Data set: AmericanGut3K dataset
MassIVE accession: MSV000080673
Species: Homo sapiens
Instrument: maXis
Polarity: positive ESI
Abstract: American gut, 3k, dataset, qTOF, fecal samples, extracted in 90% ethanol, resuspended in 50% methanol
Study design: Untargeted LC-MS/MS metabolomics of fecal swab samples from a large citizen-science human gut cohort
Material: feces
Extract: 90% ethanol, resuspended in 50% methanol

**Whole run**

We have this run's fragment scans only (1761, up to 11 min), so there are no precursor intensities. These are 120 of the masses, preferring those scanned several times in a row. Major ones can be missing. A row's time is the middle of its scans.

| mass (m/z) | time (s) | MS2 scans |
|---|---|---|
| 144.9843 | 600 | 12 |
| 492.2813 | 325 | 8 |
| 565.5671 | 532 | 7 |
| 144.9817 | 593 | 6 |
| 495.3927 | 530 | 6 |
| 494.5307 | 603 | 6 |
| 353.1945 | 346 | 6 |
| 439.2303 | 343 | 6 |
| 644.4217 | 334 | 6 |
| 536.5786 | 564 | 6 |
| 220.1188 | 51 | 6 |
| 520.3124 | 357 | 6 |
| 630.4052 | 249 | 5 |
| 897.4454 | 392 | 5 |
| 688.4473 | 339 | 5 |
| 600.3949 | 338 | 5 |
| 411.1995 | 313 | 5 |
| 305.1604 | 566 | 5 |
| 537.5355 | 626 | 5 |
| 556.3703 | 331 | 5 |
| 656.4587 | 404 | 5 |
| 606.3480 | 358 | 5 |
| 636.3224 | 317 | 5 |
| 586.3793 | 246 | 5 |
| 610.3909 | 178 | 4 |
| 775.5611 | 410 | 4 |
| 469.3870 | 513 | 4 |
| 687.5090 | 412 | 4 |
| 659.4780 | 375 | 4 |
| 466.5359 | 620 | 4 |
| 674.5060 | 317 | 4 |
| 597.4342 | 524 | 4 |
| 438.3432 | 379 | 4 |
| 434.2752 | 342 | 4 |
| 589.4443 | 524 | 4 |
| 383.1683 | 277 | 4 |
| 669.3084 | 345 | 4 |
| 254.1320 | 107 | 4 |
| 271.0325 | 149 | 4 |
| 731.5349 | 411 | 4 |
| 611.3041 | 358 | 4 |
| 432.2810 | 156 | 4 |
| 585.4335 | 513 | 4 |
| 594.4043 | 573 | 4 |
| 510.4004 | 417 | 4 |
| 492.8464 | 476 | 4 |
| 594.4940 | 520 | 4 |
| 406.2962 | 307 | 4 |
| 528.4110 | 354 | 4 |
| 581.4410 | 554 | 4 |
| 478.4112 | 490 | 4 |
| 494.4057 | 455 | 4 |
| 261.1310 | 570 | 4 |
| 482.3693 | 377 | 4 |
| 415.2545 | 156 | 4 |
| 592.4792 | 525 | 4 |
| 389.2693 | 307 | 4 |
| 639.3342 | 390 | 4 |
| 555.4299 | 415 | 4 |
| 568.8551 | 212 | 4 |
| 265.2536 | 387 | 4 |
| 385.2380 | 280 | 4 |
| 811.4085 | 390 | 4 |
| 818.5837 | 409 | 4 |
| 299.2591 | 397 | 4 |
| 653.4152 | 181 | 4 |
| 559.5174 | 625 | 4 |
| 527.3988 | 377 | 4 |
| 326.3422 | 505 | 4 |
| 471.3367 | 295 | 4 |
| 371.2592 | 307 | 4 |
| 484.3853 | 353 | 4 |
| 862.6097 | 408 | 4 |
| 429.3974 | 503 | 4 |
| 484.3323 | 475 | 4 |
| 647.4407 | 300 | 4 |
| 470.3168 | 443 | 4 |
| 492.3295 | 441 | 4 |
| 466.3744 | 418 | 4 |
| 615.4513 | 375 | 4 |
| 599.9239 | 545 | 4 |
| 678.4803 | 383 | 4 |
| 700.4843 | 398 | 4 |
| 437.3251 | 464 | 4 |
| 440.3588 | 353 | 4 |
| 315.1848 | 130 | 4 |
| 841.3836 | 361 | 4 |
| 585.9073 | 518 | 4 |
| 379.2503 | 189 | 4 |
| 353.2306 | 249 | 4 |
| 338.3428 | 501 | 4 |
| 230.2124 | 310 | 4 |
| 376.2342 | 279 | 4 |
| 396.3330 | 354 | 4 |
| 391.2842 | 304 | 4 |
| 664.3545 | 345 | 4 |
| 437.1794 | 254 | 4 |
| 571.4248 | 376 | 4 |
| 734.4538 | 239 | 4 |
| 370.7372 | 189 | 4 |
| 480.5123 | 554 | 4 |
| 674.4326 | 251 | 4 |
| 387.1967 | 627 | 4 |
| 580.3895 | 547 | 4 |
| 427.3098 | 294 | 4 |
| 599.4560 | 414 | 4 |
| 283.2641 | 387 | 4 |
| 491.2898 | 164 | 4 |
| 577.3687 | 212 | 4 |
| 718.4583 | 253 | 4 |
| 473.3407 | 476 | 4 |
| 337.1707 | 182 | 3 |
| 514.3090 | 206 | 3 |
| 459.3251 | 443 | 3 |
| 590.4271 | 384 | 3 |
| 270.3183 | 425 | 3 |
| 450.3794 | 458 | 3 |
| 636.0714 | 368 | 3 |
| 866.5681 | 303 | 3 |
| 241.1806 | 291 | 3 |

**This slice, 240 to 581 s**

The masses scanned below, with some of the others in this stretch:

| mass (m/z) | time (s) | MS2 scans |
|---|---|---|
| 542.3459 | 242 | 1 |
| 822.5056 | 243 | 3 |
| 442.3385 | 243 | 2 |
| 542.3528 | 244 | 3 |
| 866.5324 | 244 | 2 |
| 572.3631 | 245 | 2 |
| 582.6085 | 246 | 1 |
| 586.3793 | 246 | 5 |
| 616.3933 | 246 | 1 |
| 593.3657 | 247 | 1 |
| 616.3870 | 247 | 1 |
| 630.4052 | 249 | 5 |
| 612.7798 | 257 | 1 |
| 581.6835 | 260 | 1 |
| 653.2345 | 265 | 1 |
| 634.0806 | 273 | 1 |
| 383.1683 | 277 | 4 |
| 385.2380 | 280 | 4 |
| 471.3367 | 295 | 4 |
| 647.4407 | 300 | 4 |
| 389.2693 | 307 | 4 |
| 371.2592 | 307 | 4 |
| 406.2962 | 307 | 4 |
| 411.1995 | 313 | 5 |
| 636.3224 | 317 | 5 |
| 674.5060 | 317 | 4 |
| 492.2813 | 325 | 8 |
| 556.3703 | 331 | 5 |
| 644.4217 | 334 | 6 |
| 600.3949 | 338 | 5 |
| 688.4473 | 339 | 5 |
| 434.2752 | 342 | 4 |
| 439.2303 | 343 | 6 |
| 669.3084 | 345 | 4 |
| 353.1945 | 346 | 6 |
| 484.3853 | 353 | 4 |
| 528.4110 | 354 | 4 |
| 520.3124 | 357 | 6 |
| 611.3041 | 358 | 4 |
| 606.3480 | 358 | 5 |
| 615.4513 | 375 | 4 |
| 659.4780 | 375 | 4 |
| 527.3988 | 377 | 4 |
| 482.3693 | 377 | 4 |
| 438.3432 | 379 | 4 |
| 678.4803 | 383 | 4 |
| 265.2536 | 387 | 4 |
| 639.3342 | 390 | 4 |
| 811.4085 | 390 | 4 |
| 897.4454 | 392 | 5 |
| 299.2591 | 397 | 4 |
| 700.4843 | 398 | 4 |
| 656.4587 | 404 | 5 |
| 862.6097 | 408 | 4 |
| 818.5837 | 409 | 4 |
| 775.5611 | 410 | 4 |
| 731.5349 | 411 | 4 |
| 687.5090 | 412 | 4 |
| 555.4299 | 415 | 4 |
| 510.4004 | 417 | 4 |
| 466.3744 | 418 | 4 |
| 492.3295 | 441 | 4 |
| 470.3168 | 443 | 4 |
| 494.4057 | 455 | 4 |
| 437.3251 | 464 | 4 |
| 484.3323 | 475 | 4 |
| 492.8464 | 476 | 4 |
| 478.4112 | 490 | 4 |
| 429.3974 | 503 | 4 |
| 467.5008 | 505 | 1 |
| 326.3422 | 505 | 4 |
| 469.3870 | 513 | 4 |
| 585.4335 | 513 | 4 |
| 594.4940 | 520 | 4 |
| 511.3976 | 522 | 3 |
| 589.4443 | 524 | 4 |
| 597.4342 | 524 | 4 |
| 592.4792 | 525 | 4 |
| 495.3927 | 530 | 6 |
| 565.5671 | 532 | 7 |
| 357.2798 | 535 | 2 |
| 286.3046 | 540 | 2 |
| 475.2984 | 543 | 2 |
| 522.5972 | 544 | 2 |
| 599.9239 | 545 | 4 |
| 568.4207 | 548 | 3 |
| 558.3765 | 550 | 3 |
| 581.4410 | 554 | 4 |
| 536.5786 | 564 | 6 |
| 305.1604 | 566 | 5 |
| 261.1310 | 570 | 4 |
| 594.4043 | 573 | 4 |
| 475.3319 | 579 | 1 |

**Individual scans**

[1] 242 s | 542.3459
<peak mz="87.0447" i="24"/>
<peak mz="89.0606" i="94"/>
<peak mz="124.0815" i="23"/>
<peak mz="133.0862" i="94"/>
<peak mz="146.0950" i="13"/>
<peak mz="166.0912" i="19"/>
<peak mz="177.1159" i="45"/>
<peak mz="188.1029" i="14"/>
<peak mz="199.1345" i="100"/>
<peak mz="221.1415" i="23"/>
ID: Tentative composition C30H49NNaO6+. This ion alone may not settle the call. (p = 0.61).
Peaks: 87.0447 C4H7O2+ | 199.1345 C14H17N+• | 221.1415 C13H19NO2+•

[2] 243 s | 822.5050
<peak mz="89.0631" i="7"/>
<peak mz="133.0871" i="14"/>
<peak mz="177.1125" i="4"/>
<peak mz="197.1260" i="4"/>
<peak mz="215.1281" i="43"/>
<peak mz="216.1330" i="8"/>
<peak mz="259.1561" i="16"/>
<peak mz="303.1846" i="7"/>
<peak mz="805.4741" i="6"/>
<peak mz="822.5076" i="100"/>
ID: Composition C37H76NO18+; not identified further. This scan alone may not settle the call. (p = 0.93).
Peaks: 215.1281 C11H19O4+ | 259.1561 C16H21NO2+• | 805.4741 C37H73O18+ | 822.5076 C37H76NO18+ precursor

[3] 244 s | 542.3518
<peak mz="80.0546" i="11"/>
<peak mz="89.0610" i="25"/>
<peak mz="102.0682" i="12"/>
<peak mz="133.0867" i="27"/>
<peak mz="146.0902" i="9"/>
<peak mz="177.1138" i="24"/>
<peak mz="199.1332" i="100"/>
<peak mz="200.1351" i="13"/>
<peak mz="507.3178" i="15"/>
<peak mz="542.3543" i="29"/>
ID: Tentative composition C25H52NO11+. This scan alone may not settle the call. (p = 0.80).
Peaks: 199.1332 C11H19O3+ | 507.3178 C25H47O10+ | 542.3543 C25H52NO11+ precursor

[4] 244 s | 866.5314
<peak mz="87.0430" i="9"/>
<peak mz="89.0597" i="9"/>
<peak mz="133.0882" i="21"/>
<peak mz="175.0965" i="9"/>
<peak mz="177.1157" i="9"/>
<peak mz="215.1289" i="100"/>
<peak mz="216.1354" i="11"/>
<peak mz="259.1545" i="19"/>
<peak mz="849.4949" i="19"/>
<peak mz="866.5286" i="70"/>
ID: Composition C39H80NO19+; not identified further. This scan alone may not settle the call. (p = 0.94).
Peaks: 87.0430 C4H7O2+ | 89.0597 C4H9O2+ | 175.0965 C8H15O4+ | 215.1289 C14H17NO+• | 259.1545 C13H23O5+ | 866.5286 C39H80NO19+ precursor

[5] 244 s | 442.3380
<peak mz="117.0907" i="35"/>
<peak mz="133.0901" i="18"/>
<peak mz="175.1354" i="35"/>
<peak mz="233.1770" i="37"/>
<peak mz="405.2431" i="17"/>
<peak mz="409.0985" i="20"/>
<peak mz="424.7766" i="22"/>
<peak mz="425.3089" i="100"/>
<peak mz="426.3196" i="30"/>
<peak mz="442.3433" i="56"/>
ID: Precursor loses NH3 to 425.3089. Formula: undetermined. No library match.

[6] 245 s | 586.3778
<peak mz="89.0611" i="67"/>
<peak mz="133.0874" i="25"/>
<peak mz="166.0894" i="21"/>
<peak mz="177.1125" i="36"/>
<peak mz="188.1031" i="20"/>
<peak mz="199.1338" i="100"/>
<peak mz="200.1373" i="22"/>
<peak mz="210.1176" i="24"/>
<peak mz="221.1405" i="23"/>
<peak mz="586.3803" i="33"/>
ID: Tentative composition C27H56NO12+. This scan alone may not settle the call.

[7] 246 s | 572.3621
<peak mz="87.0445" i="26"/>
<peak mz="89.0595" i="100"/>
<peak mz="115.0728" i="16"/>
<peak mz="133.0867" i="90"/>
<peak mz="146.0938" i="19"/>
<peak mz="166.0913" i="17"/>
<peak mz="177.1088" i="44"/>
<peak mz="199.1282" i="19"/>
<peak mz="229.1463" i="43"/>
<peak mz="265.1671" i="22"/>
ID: Tentative composition C26H54NO12+. This scan alone may not settle the call. (p = 0.76).
Peaks: 87.0445 C4H7O2+ | 89.0595 C4H9O2+ | 229.1463 C15H19NO+• | 265.1671 C15H23NO3+•

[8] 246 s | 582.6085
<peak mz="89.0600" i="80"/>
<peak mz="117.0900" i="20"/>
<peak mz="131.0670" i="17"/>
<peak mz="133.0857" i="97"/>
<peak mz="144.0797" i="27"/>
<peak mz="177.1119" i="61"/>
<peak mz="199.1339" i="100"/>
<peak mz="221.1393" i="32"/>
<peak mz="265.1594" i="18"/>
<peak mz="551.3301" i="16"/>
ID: Fragments with one fitting formula: 144.0797 C10H10N+, 89.0600 C4H9O2+. Formula: undetermined. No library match.

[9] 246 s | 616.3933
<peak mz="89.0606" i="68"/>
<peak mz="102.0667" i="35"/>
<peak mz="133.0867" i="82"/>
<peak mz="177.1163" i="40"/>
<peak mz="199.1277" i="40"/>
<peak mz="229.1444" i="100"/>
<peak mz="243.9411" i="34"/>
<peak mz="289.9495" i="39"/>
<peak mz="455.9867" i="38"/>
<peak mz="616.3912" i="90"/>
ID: Tentative composition C28H58NO13+. This scan alone may not settle the call. Some main peaks are unassigned, so the spectrum may be mixed.

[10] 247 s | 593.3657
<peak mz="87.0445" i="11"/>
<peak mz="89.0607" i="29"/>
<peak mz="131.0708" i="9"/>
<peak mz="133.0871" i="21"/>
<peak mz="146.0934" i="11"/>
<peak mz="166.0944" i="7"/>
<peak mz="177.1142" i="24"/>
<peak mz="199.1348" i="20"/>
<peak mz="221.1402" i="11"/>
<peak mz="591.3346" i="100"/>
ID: Fragments with one fitting formula: 131.0708 C6H11O3+, 87.0445 C4H7O2+. Formula: undetermined. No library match.

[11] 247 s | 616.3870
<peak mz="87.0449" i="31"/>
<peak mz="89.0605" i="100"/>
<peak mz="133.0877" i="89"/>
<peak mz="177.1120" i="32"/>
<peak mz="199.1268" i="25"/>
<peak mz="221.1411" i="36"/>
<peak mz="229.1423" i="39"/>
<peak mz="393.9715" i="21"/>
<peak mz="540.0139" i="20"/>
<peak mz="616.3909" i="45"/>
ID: Tentative composition C28H58NO13+. This scan alone may not settle the call.

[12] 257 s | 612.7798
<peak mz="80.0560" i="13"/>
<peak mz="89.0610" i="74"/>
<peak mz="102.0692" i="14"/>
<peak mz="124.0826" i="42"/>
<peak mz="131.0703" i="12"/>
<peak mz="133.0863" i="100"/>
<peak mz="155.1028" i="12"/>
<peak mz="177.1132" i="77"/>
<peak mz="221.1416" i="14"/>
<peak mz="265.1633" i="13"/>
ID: Fragments with one fitting formula: 131.0703 C6H11O3+. Formula: undetermined. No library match.

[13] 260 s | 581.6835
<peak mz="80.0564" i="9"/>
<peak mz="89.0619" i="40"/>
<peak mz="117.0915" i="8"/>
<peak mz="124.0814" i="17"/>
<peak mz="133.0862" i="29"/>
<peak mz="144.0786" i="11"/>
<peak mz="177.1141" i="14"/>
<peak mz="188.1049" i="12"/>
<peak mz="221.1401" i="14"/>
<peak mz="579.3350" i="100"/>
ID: Fragments with one fitting formula: 117.0915 C6H13O2+. Formula: undetermined. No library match.

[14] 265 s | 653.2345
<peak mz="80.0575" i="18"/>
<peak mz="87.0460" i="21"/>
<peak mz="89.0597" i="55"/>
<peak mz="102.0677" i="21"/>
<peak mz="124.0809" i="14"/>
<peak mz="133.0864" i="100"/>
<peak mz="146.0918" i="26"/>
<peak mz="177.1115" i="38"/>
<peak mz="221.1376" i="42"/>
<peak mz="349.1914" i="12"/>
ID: Fragments with one fitting formula: 146.0918 C5H12N3O2+, 89.0597 C4H9O2+. Formula: undetermined. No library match.

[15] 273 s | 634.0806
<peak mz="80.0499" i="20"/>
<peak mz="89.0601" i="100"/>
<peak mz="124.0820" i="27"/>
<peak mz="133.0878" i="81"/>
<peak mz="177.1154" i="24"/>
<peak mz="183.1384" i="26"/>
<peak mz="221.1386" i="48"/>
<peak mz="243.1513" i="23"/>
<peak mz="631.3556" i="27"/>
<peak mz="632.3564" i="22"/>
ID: Fragments with one fitting formula: 89.0601 C4H9O2+, 80.0499 C5H6N+. Formula: undetermined. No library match.

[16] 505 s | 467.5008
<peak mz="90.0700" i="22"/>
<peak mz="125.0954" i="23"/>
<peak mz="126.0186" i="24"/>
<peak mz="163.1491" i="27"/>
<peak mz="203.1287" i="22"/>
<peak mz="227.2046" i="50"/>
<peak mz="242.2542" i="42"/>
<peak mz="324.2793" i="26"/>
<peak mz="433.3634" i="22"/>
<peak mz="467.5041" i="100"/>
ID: Fragments with one fitting formula: 126.0186 C5H4NO3+. Formula: undetermined. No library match.

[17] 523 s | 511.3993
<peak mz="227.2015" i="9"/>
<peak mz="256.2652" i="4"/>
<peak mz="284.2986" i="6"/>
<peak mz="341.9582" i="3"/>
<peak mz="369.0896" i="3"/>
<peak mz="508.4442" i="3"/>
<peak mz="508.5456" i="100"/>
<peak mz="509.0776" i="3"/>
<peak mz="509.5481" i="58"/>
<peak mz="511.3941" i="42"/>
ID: Tentative composition C28H56NaO6+. This scan alone may not settle the call. Some main peaks are unassigned, so the spectrum may be mixed.

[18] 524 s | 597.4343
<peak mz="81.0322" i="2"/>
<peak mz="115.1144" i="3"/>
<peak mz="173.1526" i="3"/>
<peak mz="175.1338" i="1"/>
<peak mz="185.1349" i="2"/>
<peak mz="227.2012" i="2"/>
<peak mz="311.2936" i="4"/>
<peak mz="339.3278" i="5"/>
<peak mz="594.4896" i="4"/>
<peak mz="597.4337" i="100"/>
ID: Tentative composition C32H62NaO8+. This ion alone may not settle the call.

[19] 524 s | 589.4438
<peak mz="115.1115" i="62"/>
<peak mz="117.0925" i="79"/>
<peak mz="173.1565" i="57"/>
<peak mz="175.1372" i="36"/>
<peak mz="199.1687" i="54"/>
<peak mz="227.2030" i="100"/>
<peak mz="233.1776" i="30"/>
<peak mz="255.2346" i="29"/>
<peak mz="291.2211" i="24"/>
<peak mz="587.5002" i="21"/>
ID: Tentative composition C36H61O6+. This scan alone may not settle the call. Some main peaks are unassigned, so the spectrum may be mixed.

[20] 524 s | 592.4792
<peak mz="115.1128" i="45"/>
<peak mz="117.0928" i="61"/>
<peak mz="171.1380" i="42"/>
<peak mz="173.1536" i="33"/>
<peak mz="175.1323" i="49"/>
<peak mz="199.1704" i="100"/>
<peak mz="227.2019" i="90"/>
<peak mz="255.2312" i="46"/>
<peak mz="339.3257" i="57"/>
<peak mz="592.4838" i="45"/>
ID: Tentative composition C32H66NO8+. This ion alone may not settle the call.

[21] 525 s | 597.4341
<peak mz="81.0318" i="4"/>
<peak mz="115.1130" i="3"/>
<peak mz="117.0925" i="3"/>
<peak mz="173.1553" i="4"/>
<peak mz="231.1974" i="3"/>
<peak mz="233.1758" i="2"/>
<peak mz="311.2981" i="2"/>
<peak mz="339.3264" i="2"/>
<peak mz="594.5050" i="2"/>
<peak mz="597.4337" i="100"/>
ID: Composition C32H62NaO8+; not identified further. This ion alone may not settle the call.

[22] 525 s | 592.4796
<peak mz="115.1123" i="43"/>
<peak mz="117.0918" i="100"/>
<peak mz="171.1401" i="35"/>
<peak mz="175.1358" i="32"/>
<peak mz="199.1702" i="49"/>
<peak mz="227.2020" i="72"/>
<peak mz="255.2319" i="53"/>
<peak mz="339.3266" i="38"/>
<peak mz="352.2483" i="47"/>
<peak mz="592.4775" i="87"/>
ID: Tentative composition C32H66NO8+. This scan alone may not settle the call. (p = 0.77).
Peaks: 115.1123 C7H15O+ | 117.0918 C6H13O2+ | 175.1358 C12H17N+• | 255.2319 C16H31O2+ | 339.3266 C22H43O2+ | 592.4775 C32H66NO8+ precursor

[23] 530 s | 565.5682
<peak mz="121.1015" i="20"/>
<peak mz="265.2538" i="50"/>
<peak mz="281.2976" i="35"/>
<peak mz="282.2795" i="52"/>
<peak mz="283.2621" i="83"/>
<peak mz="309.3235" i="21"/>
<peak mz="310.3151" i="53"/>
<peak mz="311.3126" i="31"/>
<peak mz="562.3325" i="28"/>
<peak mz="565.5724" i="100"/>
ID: Fragments with one fitting formula: 121.1015 C9H13+. Formula: undetermined. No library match.

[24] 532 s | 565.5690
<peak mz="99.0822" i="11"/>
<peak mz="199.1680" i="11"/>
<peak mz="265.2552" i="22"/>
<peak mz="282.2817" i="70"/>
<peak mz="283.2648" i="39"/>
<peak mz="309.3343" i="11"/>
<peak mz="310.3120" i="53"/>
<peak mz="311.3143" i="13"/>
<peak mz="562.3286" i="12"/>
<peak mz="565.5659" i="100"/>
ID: Tentative composition C36H73N2O2+. This scan alone may not settle the call.

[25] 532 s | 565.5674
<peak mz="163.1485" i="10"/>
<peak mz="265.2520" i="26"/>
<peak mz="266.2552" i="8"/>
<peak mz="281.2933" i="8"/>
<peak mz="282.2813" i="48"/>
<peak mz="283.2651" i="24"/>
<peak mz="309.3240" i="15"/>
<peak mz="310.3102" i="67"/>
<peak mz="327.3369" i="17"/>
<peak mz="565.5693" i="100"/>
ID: Tentatively N-[2-(hexadecanoylamino)ethyl]octadecanamide, CCCCCCCCCCCCCCCCCC(=O)NCCNC(=O)CCCCCCCCCCCCCCC or a related isomer (C36H72N2O2, [M+H]+). This scan alone may not settle the call. (p = 0.67).
Peaks: 163.1485 C12H19+ | 265.2520 C18H33O+ | 281.2933 C18H37N2+ | 309.3240 C20H41N2+ | 310.3102 C20H40NO+ | 327.3369 C20H43N2O+ | 565.5693 C36H73N2O2+ precursor

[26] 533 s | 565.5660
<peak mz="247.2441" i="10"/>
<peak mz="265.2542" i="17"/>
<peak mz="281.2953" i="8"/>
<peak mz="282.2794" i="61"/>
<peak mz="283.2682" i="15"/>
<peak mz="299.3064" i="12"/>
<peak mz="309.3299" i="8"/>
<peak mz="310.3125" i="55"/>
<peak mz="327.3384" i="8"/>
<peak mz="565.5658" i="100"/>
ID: Composition C36H73N2O2+; not identified further. This scan alone may not settle the call.

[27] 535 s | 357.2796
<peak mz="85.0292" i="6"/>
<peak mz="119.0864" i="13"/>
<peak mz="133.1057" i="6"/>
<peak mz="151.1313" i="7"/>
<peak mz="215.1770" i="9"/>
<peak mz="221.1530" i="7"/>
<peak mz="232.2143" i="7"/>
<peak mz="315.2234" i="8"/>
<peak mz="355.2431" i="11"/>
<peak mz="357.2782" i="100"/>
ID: Tentative composition C24H37O2+. This scan alone may not settle the call.

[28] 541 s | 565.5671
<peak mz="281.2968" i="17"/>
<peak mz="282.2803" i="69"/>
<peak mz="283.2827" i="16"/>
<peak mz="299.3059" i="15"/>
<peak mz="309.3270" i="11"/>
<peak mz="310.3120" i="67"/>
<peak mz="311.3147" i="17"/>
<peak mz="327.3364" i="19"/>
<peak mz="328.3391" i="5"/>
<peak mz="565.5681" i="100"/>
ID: Composition C36H73N2O2+; not identified further. This scan alone may not settle the call.

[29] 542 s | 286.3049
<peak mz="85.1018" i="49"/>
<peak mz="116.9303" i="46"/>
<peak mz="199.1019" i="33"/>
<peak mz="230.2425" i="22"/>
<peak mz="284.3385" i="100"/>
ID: Precursor loses C4H8 to 230.2425. Fragments with one fitting formula: 85.1018 C6H13+. Formula: undetermined. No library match.

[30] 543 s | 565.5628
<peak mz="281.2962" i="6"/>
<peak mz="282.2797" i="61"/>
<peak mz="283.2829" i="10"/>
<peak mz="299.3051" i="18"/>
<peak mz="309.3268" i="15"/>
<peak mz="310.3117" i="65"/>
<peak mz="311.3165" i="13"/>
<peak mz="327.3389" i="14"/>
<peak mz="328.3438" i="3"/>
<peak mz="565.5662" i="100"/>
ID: Likely N-[2-(hexadecanoylamino)ethyl]octadecanamide, CCCCCCCCCCCCCCCCCC(=O)NCCNC(=O)CCCCCCCCCCCCCCC or a close isomer (C36H72N2O2, [M+H]+). (p = 0.72).
Peaks: 281.2962 C18H37N2+ | 282.2797 C18H36NO+ | 299.3051 C18H39N2O+ | 309.3268 C20H41N2+ | 310.3117 C20H40NO+ | 565.5662 C36H73N2O2+ precursor

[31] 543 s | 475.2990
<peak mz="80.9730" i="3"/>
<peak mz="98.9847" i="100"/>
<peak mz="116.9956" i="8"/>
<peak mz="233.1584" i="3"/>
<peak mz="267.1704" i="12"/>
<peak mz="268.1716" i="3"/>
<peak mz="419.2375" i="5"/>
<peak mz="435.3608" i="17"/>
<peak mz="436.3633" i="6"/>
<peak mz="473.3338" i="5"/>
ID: Tentative composition C28H44O4P+. This scan alone may not settle the call. (p = 0.88).
Candidates for C28H43O4P [M+H]+, with the chance of each: CC(C)(C)CC(C)(C)c1ccc(OP(=O)(O)Oc2ccc(C(C)(C)CC(C)(C)C)cc2)cc1 0.12 | bis(2,4-ditert-butylphenyl) hydrogen phosphate, CC(C)(C)c1ccc(OP(=O)(O)Oc2ccc(C(C)(C)C)cc2C(C)(C)C)c(C(C)(C)C)c1 0.04 | none of these 0.84
Peaks: 98.9847 H4O4P+ | 267.1704 C12H28O4P+

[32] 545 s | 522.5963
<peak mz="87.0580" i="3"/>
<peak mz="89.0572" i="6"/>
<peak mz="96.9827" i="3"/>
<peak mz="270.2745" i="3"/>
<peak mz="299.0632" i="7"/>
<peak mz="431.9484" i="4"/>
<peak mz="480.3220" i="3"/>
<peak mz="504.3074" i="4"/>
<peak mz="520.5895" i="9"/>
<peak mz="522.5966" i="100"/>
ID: Tentative composition C36H76N+.

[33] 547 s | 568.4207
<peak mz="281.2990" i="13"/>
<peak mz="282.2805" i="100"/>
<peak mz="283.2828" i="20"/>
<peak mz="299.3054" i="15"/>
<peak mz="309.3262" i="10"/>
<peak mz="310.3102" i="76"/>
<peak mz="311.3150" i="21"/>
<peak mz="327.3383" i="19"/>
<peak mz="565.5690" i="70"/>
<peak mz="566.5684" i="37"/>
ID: Tentative composition C32H58NO7+. This scan alone may not settle the call. Some main peaks are unassigned, so the spectrum may be mixed.

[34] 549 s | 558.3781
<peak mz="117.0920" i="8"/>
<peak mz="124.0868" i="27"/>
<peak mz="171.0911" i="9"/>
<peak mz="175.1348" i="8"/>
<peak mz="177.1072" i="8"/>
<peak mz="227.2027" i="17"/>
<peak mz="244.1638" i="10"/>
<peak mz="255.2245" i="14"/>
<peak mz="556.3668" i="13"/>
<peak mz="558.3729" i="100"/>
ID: Fragments with one fitting formula: 171.0911 C11H11N2+. Formula: undetermined. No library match.

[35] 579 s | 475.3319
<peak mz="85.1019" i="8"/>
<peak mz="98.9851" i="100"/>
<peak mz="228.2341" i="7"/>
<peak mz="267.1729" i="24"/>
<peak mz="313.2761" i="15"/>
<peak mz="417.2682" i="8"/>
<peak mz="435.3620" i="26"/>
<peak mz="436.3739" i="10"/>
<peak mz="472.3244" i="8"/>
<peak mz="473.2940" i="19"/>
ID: Fragments with one fitting formula: 85.1019 C6H13+. Formula: undetermined. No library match.

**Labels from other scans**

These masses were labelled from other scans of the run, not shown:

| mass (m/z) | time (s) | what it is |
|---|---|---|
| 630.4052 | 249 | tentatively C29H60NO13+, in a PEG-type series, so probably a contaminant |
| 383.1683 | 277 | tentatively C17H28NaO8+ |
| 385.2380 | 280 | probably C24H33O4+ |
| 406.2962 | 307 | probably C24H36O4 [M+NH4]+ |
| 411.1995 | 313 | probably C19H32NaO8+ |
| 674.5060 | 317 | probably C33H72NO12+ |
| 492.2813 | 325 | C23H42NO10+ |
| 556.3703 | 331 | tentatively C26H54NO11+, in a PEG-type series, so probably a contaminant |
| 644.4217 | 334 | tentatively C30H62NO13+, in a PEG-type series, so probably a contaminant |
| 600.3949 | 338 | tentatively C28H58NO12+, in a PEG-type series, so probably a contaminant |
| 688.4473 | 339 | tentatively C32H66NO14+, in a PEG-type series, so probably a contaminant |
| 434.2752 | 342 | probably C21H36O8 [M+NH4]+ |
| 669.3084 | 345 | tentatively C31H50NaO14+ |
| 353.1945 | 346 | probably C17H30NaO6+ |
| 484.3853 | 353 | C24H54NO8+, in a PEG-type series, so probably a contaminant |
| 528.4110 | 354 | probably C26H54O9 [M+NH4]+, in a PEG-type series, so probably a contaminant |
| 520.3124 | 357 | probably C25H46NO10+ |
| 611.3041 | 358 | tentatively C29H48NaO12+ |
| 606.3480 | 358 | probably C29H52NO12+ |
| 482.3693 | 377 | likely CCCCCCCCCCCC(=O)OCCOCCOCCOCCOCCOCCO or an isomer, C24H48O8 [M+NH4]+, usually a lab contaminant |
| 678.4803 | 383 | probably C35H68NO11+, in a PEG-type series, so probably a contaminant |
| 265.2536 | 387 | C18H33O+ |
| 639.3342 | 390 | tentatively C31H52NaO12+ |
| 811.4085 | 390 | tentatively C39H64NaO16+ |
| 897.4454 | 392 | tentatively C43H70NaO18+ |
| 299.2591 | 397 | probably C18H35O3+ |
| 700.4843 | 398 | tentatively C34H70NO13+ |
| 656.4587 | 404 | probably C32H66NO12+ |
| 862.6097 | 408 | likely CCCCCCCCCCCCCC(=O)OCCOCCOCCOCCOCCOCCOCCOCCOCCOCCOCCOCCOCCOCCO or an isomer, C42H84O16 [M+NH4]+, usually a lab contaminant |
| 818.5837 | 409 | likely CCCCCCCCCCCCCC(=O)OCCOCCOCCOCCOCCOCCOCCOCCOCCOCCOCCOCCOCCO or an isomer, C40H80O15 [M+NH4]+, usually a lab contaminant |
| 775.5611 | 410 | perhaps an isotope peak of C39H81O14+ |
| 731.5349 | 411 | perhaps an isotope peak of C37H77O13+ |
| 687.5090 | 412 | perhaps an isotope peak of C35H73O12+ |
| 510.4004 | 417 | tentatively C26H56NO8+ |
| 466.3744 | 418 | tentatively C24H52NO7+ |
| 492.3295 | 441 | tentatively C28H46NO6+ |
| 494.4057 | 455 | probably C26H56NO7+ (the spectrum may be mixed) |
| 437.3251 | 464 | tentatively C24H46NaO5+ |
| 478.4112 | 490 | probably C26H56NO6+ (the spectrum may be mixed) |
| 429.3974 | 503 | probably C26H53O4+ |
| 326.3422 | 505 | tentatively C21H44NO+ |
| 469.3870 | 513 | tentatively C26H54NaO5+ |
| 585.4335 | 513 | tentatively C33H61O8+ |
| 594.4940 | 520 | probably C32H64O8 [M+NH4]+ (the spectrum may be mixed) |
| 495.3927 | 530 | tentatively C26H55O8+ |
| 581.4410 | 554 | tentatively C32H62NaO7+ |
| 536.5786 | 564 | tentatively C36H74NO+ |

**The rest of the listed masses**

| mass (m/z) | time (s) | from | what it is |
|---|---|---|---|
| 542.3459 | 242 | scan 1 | tentatively C30H49NNaO6+ |
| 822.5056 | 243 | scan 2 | probably C37H76NO18+, in a PEG-type series, so probably a contaminant |
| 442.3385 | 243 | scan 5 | unlabelled |
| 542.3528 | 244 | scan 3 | tentatively C25H52NO11+, in a PEG-type series, so probably a contaminant |
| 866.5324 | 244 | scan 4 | probably C39H80NO19+, in a PEG-type series, so probably a contaminant |
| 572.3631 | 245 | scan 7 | tentatively C26H54NO12+ |
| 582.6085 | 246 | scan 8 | unlabelled |
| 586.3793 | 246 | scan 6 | tentatively C27H56NO12+, in a PEG-type series, so probably a contaminant |
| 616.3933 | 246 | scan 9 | tentatively C28H58NO13+ (the spectrum may be mixed) |
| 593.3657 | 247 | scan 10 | unlabelled |
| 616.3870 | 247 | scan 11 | tentatively C28H58NO13+ |
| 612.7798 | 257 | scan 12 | unlabelled |
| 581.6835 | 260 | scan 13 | unlabelled |
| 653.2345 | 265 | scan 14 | unlabelled |
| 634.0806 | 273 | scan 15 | unlabelled |
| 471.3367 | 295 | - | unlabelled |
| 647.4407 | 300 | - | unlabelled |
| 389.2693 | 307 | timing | probably [M+H]+ of the molecule that gives 406.2962 (C24H36O4) |
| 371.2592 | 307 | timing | probably [M+H-H2O]+ of the molecule that gives 406.2962 (C24H36O4) |
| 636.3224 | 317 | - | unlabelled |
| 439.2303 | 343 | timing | probably [M+Na]+ of the molecule that gives 434.2752 (C21H36O8) |
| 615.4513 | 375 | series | probably a PEG-type polymer or detergent, in a series 44.026 Da apart in neutral mass |
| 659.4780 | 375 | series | probably a PEG-type polymer or detergent, in a series 44.026 Da apart in neutral mass |
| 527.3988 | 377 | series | probably a PEG-type polymer or detergent, in a series 44.026 Da apart in neutral mass |
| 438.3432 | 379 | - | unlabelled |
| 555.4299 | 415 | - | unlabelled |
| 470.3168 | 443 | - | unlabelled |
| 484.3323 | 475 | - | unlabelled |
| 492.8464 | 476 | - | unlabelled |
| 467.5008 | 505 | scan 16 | unlabelled |
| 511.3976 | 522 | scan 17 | tentatively C28H56NaO6+ (the spectrum may be mixed) |
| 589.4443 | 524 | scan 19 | tentatively C36H61O6+ (the spectrum may be mixed) |
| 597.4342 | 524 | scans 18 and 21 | tentatively C32H62NaO8+ |
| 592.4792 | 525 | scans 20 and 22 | tentatively C32H66NO8+ |
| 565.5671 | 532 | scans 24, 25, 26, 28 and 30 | likely N-[2-(hexadecanoylamino)ethyl]octadecanamide or an isomer, C36H72N2O2 [M+H]+, usually a lab contaminant |
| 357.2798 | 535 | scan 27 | tentatively C24H37O2+ |
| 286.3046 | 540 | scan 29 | unlabelled |
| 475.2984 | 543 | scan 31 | tentatively C28H44O4P+ |
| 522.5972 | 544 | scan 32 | tentatively C36H76N+ |
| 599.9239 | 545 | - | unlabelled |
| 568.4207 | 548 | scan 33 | tentatively C32H58NO7+ (the spectrum may be mixed) |
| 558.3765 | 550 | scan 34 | unlabelled |
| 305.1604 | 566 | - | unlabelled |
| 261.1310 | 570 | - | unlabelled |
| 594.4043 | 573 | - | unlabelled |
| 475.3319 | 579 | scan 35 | unlabelled |

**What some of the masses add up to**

- At 307 s, 3 masses probably come from one molecule, C24H36O4: 406.2962 [M+NH4]+, 389.2693 [M+H]+ and 371.2592 [M+H-H2O]+.
- At 342 s, 2 masses probably come from one molecule, C21H36O8: 434.2752 [M+NH4]+ and 439.2303 [M+Na]+.